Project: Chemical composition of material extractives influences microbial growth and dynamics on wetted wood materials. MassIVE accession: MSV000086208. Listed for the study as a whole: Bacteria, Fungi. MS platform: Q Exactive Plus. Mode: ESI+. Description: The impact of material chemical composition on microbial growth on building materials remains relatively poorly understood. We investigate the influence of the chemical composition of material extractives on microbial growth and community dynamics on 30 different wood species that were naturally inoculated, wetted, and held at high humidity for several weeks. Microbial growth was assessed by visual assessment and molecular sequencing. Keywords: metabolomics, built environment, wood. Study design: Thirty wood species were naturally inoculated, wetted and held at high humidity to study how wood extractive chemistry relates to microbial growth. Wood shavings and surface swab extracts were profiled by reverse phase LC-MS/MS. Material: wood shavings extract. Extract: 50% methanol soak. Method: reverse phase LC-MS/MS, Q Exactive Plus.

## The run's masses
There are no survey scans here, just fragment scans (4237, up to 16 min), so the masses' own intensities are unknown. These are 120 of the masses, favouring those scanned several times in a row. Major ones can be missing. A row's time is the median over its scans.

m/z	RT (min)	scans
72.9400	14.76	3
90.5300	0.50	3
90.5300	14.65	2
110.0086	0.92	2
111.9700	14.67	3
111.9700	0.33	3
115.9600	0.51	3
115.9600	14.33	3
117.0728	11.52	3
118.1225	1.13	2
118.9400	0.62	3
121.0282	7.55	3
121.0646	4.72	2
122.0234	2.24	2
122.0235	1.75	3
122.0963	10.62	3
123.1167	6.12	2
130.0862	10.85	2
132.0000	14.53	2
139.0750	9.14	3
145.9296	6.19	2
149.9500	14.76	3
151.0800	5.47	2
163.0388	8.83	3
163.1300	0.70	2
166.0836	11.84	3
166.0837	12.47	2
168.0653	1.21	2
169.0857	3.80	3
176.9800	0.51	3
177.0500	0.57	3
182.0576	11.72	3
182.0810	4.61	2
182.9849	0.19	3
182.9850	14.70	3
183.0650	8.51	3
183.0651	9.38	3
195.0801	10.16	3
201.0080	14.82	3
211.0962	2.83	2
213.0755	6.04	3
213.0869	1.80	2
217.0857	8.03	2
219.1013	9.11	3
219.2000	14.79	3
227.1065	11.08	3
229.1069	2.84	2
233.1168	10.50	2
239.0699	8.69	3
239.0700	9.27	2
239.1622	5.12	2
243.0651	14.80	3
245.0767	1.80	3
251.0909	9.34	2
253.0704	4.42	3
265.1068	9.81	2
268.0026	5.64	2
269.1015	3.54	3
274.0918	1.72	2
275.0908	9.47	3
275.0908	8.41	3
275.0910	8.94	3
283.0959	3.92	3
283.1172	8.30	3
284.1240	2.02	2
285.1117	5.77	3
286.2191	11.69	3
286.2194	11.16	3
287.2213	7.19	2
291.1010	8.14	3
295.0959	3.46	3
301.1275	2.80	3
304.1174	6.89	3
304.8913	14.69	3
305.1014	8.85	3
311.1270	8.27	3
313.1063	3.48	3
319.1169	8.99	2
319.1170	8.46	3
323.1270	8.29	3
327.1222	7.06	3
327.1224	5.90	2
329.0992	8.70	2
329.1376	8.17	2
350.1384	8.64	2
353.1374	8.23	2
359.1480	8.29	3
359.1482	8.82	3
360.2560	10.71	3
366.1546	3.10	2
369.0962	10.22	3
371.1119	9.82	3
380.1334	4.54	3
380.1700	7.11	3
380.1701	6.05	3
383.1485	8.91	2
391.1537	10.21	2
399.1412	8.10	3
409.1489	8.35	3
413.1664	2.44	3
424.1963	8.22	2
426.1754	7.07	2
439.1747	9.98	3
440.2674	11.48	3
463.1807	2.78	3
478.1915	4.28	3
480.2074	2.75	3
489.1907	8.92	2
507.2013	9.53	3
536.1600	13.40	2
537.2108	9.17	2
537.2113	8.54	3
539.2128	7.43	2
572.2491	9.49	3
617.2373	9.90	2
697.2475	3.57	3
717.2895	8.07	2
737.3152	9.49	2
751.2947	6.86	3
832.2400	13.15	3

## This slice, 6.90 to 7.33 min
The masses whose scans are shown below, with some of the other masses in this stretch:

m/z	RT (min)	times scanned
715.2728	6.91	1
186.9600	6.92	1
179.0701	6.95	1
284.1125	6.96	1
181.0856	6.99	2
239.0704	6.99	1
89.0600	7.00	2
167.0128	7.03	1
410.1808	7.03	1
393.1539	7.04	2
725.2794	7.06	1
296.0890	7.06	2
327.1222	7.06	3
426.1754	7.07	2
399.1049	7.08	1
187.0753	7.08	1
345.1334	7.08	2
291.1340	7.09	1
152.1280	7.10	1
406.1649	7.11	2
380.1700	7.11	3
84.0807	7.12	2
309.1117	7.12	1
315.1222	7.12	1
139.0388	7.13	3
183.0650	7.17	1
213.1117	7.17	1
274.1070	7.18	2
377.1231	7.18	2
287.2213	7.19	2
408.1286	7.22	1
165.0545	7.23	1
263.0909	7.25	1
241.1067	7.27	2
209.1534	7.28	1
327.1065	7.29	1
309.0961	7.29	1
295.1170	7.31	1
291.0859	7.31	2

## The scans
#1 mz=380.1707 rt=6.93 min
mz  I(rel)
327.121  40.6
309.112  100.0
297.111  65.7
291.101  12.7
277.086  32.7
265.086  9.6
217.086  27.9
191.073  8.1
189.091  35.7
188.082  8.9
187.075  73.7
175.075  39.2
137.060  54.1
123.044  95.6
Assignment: C19H26NO7+; most likely C19H22O7 as [M+NH4]+. No structure assigned. (p = 1.00).
Fragment ions:
  123.044: C7H7O2+
  137.060: C8H9O2+
  175.075: C11H11O2+
  187.075: C12H11O2+
  189.091: C12H13O2+
  217.086: C13H13O3+
  265.086: C17H13O3+
  277.086: C18H13O3+
  291.101: C19H15O3+
  297.111: C18H17O4+
  309.112: C19H17O4+
  327.121: C19H19O5+ (loss of 2 H2O + NH3)

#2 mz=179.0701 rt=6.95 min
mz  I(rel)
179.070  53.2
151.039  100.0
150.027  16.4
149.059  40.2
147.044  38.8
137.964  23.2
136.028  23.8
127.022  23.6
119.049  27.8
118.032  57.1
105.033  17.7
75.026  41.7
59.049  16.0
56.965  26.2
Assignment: C10H11O3+; most likely C10H10O3 as [M+H]+. No structure assigned. (p = 0.96).
Fragment ions:
  59.049: C3H7O+
  105.033: C7H5O+ (loss of C3H6O2)
  119.049: C8H7O+ (loss of C2H4O2)
  147.044: C9H7O2+ (loss of CH4O)
  149.059: C9H9O2+ (loss of CH2O)
  151.039: C8H7O3+ (loss of C2H4)
  179.070: C10H11O3+ precursor

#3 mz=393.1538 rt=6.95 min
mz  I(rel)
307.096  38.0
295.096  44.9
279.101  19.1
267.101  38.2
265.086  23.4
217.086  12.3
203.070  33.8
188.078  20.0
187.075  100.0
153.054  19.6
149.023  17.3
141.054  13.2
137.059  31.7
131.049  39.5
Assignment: C20H25O8+; most likely C20H24O8 as [M+H]+. No structure assigned. (p = 0.97).
Fragment ions:
  131.049: C9H7O+
  137.059: C8H9O2+
  141.054: C7H9O3+
  149.023: C8H5O3+
  153.054: C8H9O3+
  187.075: C12H11O2+
  203.070: C12H11O3+
  217.086: C13H13O3+
  265.086: C17H13O3+
  267.101: C17H15O3+
  279.101: C18H15O3+
  295.096: C18H15O4+
  307.096: C19H15O4+

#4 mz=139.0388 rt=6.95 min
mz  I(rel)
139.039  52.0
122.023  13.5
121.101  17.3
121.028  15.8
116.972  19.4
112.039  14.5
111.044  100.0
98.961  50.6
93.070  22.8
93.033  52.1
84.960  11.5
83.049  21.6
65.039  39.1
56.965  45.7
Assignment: The ion is C7H7O3+. (p = 1.00).
Fragment ions:
  65.039: C5H5+ (loss of C2H2O3)
  83.049: C5H7O+ (loss of C2O2)
  93.033: C6H5O+ (loss of CH2O2)
  111.044: C6H7O2+ (loss of CO)
  121.028: C7H5O2+ (loss of H2O)
  139.039: C7H7O3+ precursor

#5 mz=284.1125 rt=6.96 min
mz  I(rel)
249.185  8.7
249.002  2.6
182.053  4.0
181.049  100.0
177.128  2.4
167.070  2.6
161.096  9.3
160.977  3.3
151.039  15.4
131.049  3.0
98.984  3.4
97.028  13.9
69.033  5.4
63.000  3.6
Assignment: Candidate ion formulas, none certain: C13H18NO6+ 0.42.

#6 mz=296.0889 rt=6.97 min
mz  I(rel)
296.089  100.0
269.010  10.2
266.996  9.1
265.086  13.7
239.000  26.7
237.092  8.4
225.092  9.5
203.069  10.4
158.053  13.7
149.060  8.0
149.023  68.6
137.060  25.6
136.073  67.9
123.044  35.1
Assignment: Candidate ion formulas, none certain: C17H14NO4+ 0.13.

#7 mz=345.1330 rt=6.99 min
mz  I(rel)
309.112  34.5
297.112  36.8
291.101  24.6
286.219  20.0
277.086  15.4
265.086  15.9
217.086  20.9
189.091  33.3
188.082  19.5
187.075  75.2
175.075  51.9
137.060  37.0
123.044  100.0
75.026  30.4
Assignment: C19H21O6+; most likely C19H20O6 as [M+H]+. No structure assigned. (p = 0.86).
Ranked candidates for C19H20O6 [M+H]+:
  COc1cc(C2OCC3C(c4ccc(O)c(O)c4)OCC23)ccc1O 11%
  not listed 89%
Fragment ions:
  123.044: C7H7O2+
  137.060: C8H9O2+
  175.075: C11H11O2+
  187.075: C12H11O2+
  189.091: C12H13O2+
  217.086: C13H13O3+
  265.086: C17H13O3+
  277.086: C18H13O3+
  291.101: C19H15O3+ (loss of 3 H2O)
  297.112: C18H17O4+ (loss of CH4O2)
  309.112: C19H17O4+ (loss of 2 H2O)

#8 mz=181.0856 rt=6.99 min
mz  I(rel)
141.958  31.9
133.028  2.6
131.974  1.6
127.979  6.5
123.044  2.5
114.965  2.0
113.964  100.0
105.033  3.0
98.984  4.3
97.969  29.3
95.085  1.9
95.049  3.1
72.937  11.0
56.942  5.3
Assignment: The ion is C10H13O3+. Much of the strong signal is not assigned to this ion.

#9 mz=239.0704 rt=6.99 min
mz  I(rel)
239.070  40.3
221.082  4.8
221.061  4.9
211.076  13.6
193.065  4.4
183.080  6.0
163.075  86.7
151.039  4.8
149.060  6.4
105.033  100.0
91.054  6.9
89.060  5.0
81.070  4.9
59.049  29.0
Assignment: The ion is C15H11O3+.

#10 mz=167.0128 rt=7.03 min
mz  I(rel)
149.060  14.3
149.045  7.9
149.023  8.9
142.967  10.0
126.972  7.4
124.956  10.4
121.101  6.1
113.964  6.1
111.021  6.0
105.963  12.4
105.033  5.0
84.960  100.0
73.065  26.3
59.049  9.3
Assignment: Low-mass fragments fit 59.049 C3H7O+.

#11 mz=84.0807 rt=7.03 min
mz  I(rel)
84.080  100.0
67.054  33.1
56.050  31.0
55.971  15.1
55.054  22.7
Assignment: C5H10N+; most likely C5H9N as [M+H]+. No structure assigned. (p = 0.90).
Ranked candidates for C5H9N [M+H]+:
  4-ethyl-2-azabicyclo[1.1.0]butane, CCC1C2NC12 18%
  5-methyl-2-azabicyclo[2.1.0]pentane, CC1C2CNC12 12%
  2-methylcyclobuten-1-amine, CC1=C(N)CC1 12%
  1,2,3,6-Tetrahydropyridine, C1=CCNCC1 10%
  2-methyl-1-pyrroline, CC1=NCCC1 5%
  not listed 43%
Fragment ions:
  55.054: C4H7+ (loss of CH3N)
  56.050: C3H6N+ (loss of C2H4)
  67.054: C5H7+ (loss of NH3)
  84.080: C5H10N+ precursor

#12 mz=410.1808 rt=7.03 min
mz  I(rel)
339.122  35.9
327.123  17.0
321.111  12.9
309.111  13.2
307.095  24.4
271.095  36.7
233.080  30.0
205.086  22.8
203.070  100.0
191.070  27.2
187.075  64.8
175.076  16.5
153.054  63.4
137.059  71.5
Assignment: Elutes with scan 3, and the two masses fit one molecule, C20H24O8, as [M+H]+ there and [M+NH4]+ here. So this ion is probably C20H28NO8+.
Fragment ions:
  137.059: C8H9O2+
  153.054: C8H9O3+
  175.076: C11H11O2+
  187.075: C12H11O2+
  191.070: C11H11O3+
  203.070: C12H11O3+
  205.086: C12H13O3+
  233.080: C13H13O4+
  307.095: C19H15O4+
  309.111: C19H17O4+
  321.111: C20H17O4+
  327.123: C19H19O5+
  339.122: C20H19O5+

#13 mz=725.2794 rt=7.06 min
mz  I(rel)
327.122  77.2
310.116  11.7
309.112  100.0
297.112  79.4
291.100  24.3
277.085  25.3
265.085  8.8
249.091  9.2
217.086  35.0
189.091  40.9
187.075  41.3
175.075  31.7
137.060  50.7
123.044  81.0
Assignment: Elutes with scan 1, and together they fit one molecule, C19H22O7, as [M+NH4]+ there and [2M+H]+ here. From this scan alone: Candidate ion formulas, none certain: C38H45O14+ 0.23.

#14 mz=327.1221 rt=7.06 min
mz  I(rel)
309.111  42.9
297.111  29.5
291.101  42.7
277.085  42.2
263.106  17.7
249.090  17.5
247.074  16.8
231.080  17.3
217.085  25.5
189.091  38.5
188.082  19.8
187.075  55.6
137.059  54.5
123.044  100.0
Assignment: Elutes with scan 1, and the two masses fit one molecule, C19H22O7, as [M+NH4]+ there and [M+H-2H2O]+ here. That would make the ion C19H19O5+.
Fragment ions:
  123.044: C7H7O2+
  137.059: C8H9O2+
  187.075: C12H11O2+
  189.091: C12H13O2+
  217.085: C13H13O3+
  231.080: C17H11O+
  247.074: C17H11O2+
  249.090: C17H13O2+ (loss of C2H6O3)
  263.106: C18H15O2+ (loss of CH2O2 + H2O)
  277.085: C18H13O3+
  291.101: C19H15O3+ (loss of 2 H2O)
  297.111: C18H17O4+ (loss of CH2O)
  309.111: C19H17O4+ (loss of H2O)

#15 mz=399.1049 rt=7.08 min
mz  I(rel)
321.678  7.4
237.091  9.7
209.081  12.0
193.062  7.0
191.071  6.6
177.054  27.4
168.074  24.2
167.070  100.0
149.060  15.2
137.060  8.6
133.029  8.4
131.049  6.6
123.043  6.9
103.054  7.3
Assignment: C19H20NaO8+; most likely C19H20O8 as [M+Na]+. No structure assigned. Another ion of the same compound would help confirm this. (p = 0.73).
Fragment ions:
  103.054: C8H7+
  123.043: C7H7O2+
  131.049: C9H7O+
  133.029: C8H5O2+
  137.060: C8H9O2+
  149.060: C9H9O2+
  167.070: C9H11O3+
  177.054: C10H9O3+
  191.071: C11H11O3+
  193.062: C12H10NaO+
  209.081: C11H13O4+
  237.091: C16H13O2+

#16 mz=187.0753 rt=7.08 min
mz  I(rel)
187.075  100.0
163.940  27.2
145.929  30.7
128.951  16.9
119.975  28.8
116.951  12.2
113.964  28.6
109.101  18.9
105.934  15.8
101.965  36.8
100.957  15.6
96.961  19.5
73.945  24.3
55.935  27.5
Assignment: Best ion formula, uncertain: C12H11O2+. Another ion of the same compound would help confirm this. Much of the strong signal is not assigned to this ion.

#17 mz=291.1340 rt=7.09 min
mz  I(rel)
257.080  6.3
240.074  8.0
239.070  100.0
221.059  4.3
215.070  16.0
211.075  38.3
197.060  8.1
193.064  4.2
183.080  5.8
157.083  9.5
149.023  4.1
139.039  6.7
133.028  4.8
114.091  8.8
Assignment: Best ion formula, uncertain: C15H19N2O4+. Much of the strong signal is not assigned to this ion.

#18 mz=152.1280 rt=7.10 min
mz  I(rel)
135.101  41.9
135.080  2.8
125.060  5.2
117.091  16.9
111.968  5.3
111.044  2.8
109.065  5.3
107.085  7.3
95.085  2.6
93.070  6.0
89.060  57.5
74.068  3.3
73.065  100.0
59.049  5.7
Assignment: [M+NH4]+ of C6H14O3; best candidate, uncertain: 2-(2-Ethoxyethoxy)ethanol, CCOCCOCCO. (p = 0.50). Class: Organooxygen compounds.
Ranked candidates for C6H14O3 [M+NH4]+:
  2-(2-Ethoxyethoxy)ethanol, CCOCCOCCO 50%
  not listed 50%
Fragment ions:
  59.049: C3H7O+
  73.065: C4H9O+
  89.060: C4H9O2+
  117.091: C6H13O2+ (loss of H2O + NH3)
  135.101: C6H15O3+ (loss of NH3)

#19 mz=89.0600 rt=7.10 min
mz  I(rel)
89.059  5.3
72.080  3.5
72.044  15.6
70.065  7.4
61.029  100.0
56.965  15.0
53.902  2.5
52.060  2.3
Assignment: The ion is C4H9O2+. Possibly formed in the source. (p = 0.98).
Fragment ions:
  61.029: C2H5O2+ (loss of C2H4)
  89.059: C4H9O2+ precursor

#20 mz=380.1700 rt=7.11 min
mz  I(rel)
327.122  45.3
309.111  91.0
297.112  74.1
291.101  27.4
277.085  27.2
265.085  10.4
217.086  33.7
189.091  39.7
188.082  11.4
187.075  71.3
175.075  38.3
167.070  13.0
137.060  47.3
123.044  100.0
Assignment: C19H26NO7+; most likely C19H22O7 as [M+NH4]+. No structure assigned. (p = 0.99).
Fragment ions:
  123.044: C7H7O2+
  137.060: C8H9O2+
  167.070: C9H11O3+
  175.075: C11H11O2+
  187.075: C12H11O2+
  189.091: C12H13O2+
  217.086: C13H13O3+
  265.085: C17H13O3+
  277.085: C18H13O3+
  291.101: C19H15O3+
  297.112: C18H17O4+
  309.111: C19H17O4+
  327.122: C19H19O5+ (loss of 2 H2O + NH3)

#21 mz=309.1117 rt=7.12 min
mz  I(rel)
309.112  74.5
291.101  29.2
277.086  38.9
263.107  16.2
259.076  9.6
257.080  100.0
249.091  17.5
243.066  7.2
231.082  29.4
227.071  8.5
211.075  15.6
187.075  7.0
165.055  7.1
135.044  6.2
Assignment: The ion is C19H17O4+. (p = 0.97).
Fragment ions:
  135.044: C8H7O2+
  165.055: C9H9O3+
  187.075: C12H11O2+
  211.075: C14H11O2+ (loss of C5H6O2)
  227.071: C14H11O3+ (loss of C5H6O)
  231.082: C17H11O+ (loss of C2H6O3)
  243.066: C14H11O4+ (loss of C5H6)
  249.091: C17H13O2+ (loss of C2H4O2)
  257.080: C15H13O4+ (loss of C4H4)
  259.076: C18H11O2+
  263.107: C18H15O2+ (loss of CH2O2)
  277.086: C18H13O3+ (loss of CH4O)
  291.101: C19H15O3+ (loss of H2O)
  309.112: C19H17O4+ precursor

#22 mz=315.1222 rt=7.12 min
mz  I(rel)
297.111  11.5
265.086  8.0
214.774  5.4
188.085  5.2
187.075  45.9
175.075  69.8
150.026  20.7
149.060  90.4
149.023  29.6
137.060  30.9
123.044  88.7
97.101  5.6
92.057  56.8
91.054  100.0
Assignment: Best ion formula, uncertain: C18H19O5+. (p = 0.82).
Fragment ions:
  91.054: C7H7+
  97.101: C7H13+
  123.044: C7H7O2+
  137.060: C8H9O2+
  149.023: C8H5O3+
  149.060: C9H9O2+
  175.075: C11H11O2+
  187.075: C12H11O2+
  265.086: C17H13O3+
  297.111: C18H17O4+ (loss of H2O)

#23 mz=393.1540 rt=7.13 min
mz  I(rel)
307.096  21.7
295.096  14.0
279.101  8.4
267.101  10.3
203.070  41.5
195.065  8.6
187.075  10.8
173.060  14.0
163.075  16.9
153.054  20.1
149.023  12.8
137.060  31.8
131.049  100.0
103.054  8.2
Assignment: C20H25O8+; most likely C20H24O8 as [M+H]+. No structure assigned. (p = 0.97).
Fragment ions:
  103.054: C8H7+
  131.049: C9H7O+
  137.060: C8H9O2+
  149.023: C8H5O3+
  153.054: C8H9O3+
  163.075: C10H11O2+
  173.060: C11H9O2+
  187.075: C12H11O2+
  195.065: C10H11O4+
  203.070: C12H11O3+
  267.101: C17H15O3+
  279.101: C18H15O3+
  295.096: C18H15O4+
  307.096: C19H15O4+

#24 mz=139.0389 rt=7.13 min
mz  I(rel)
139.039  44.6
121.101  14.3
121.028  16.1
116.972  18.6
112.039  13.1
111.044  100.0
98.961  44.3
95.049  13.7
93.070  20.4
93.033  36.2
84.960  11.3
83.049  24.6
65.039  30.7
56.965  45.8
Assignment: The ion is C7H7O3+. (p = 1.00).
Fragment ions:
  65.039: C5H5+ (loss of C2H2O3)
  83.049: C5H7O+ (loss of C2O2)
  93.033: C6H5O+ (loss of CH2O2)
  95.049: C6H7O+ (loss of CO2)
  111.044: C6H7O2+ (loss of CO)
  121.028: C7H5O2+ (loss of H2O)
  139.039: C7H7O3+ precursor

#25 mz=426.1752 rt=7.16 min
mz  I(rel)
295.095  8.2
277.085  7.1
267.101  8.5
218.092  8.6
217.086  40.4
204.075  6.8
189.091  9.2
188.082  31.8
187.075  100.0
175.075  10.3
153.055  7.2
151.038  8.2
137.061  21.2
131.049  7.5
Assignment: Candidate ion formulas, none certain: C20H28NO9+ 0.39.

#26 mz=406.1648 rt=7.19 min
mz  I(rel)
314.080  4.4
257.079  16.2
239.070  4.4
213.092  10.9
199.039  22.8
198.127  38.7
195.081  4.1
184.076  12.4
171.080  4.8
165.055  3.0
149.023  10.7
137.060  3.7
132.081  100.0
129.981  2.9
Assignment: Best ion formula, uncertain: C24H24NO5+. (p = 0.57).
Fragment ions:
  132.081: C9H10N+
  149.023: C8H5O3+
  171.080: C12H11O+
  184.076: C12H10NO+
  195.081: C14H11O+
  198.127: C14H16N+
  199.039: C12H7O3+
  213.092: C14H13O2+
  239.070: C15H11O3+
  257.079: C15H13O4+

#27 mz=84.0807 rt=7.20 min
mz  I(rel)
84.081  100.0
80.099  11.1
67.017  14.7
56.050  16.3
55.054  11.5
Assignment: The ion is C5H10N+. (p = 1.00).
Fragment ions:
  55.054: C4H7+ (loss of CH3N)
  56.050: C3H6N+ (loss of C2H4)
  84.081: C5H10N+ precursor

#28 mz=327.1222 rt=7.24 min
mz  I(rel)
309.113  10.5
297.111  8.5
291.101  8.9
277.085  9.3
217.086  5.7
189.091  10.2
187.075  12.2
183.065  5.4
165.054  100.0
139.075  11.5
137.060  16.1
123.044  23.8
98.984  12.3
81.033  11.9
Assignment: This mass peaks at the same time as that of scan 1, and the two masses fit one molecule, C19H22O7, as [M+NH4]+ there and [M+H-2H2O]+ here. So this ion is probably C19H19O5+.
Fragment ions:
  81.033: C5H5O+
  123.044: C7H7O2+
  137.060: C8H9O2+
  139.075: C8H11O2+
  165.054: C9H9O3+
  183.065: C9H11O4+
  187.075: C12H11O2+
  189.091: C12H13O2+
  217.086: C13H13O3+
  277.085: C18H13O3+
  291.101: C19H15O3+ (loss of 2 H2O)
  297.111: C18H17O4+ (loss of CH2O)
  309.113: C19H17O4+ (loss of H2O)

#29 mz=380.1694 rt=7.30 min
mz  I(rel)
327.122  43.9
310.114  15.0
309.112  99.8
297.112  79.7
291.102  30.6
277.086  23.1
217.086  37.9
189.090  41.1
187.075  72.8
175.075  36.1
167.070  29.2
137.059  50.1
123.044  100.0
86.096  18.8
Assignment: C19H26NO7+; most likely C19H22O7 as [M+NH4]+. No structure assigned. (p = 0.99).
Fragment ions:
  123.044: C7H7O2+
  137.059: C8H9O2+
  167.070: C9H11O3+
  175.075: C11H11O2+
  187.075: C12H11O2+
  189.090: C12H13O2+
  217.086: C13H13O3+
  277.086: C18H13O3+
  291.102: C19H15O3+
  297.112: C18H17O4+
  309.112: C19H17O4+
  327.122: C19H19O5+ (loss of 2 H2O + NH3)

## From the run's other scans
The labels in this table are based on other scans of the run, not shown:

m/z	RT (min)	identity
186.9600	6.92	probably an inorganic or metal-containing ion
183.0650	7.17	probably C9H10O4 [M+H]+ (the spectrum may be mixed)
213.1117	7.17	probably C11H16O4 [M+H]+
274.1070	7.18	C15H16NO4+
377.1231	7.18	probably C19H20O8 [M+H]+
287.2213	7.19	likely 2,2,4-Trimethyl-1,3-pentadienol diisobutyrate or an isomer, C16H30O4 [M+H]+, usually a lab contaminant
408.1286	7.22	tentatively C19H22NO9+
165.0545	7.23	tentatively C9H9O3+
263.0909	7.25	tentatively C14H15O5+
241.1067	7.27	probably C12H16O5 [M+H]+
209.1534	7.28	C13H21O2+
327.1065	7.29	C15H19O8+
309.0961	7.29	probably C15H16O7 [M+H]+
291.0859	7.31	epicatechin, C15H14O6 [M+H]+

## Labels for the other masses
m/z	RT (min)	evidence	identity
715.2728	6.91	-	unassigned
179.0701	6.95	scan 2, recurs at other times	probably C10H10O3 [M+H]+ (perhaps background, or a peak's tail)
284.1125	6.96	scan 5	unassigned
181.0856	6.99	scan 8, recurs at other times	probably C10H13O3+ (the spectrum may be mixed) (perhaps background, or a peak's tail)
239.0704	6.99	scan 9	probably C15H11O3+
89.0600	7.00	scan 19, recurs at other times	C4H9O2+ (perhaps background, or a peak's tail)
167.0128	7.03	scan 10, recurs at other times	unassigned (perhaps background, or a peak's tail)
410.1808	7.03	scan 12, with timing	probably [M+NH4]+ of the molecule that gives 393.1539 (C20H24O8)
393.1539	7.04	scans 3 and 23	probably C20H24O8 [M+H]+
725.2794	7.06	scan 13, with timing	probably [2M+H]+ of the molecule that gives 380.1700 (C19H22O7)
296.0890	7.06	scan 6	unassigned
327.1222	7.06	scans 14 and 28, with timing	probably [M+H-2H2O]+ of the molecule that gives 380.1700 (C19H22O7)
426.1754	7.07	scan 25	unassigned
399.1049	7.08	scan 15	probably C19H20O8 [M+Na]+
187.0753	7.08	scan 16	tentatively C12H11O2+ (the spectrum may be mixed)
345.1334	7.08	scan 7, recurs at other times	probably C19H20O6 [M+H]+ (perhaps background, or a peak's tail)
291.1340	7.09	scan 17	tentatively C15H19N2O4+ (the spectrum may be mixed)
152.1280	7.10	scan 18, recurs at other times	tentatively 2-(2-Ethoxyethoxy)ethanol, C6H14O3 [M+NH4]+, usually a lab contaminant (perhaps background, or a peak's tail)
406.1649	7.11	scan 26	tentatively C24H24NO5+
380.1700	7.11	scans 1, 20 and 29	probably C19H22O7 [M+NH4]+
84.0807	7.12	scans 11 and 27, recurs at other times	probably C5H9N [M+H]+ (perhaps background, or a peak's tail)
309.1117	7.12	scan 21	C19H17O4+
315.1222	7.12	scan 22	tentatively C18H19O5+
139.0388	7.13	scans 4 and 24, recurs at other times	C7H7O3+ (perhaps background, or a peak's tail)
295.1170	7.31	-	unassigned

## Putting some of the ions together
- At 7.04 min, 2 masses probably come from one molecule, C20H24O8: 393.1539 [M+H]+ and 410.1808 [M+NH4]+.
- At 7.11 min, 3 masses probably come from one molecule, C19H22O7: 380.1700 [M+NH4]+, 327.1222 [M+H-2H2O]+ and 725.2794 [2M+H]+.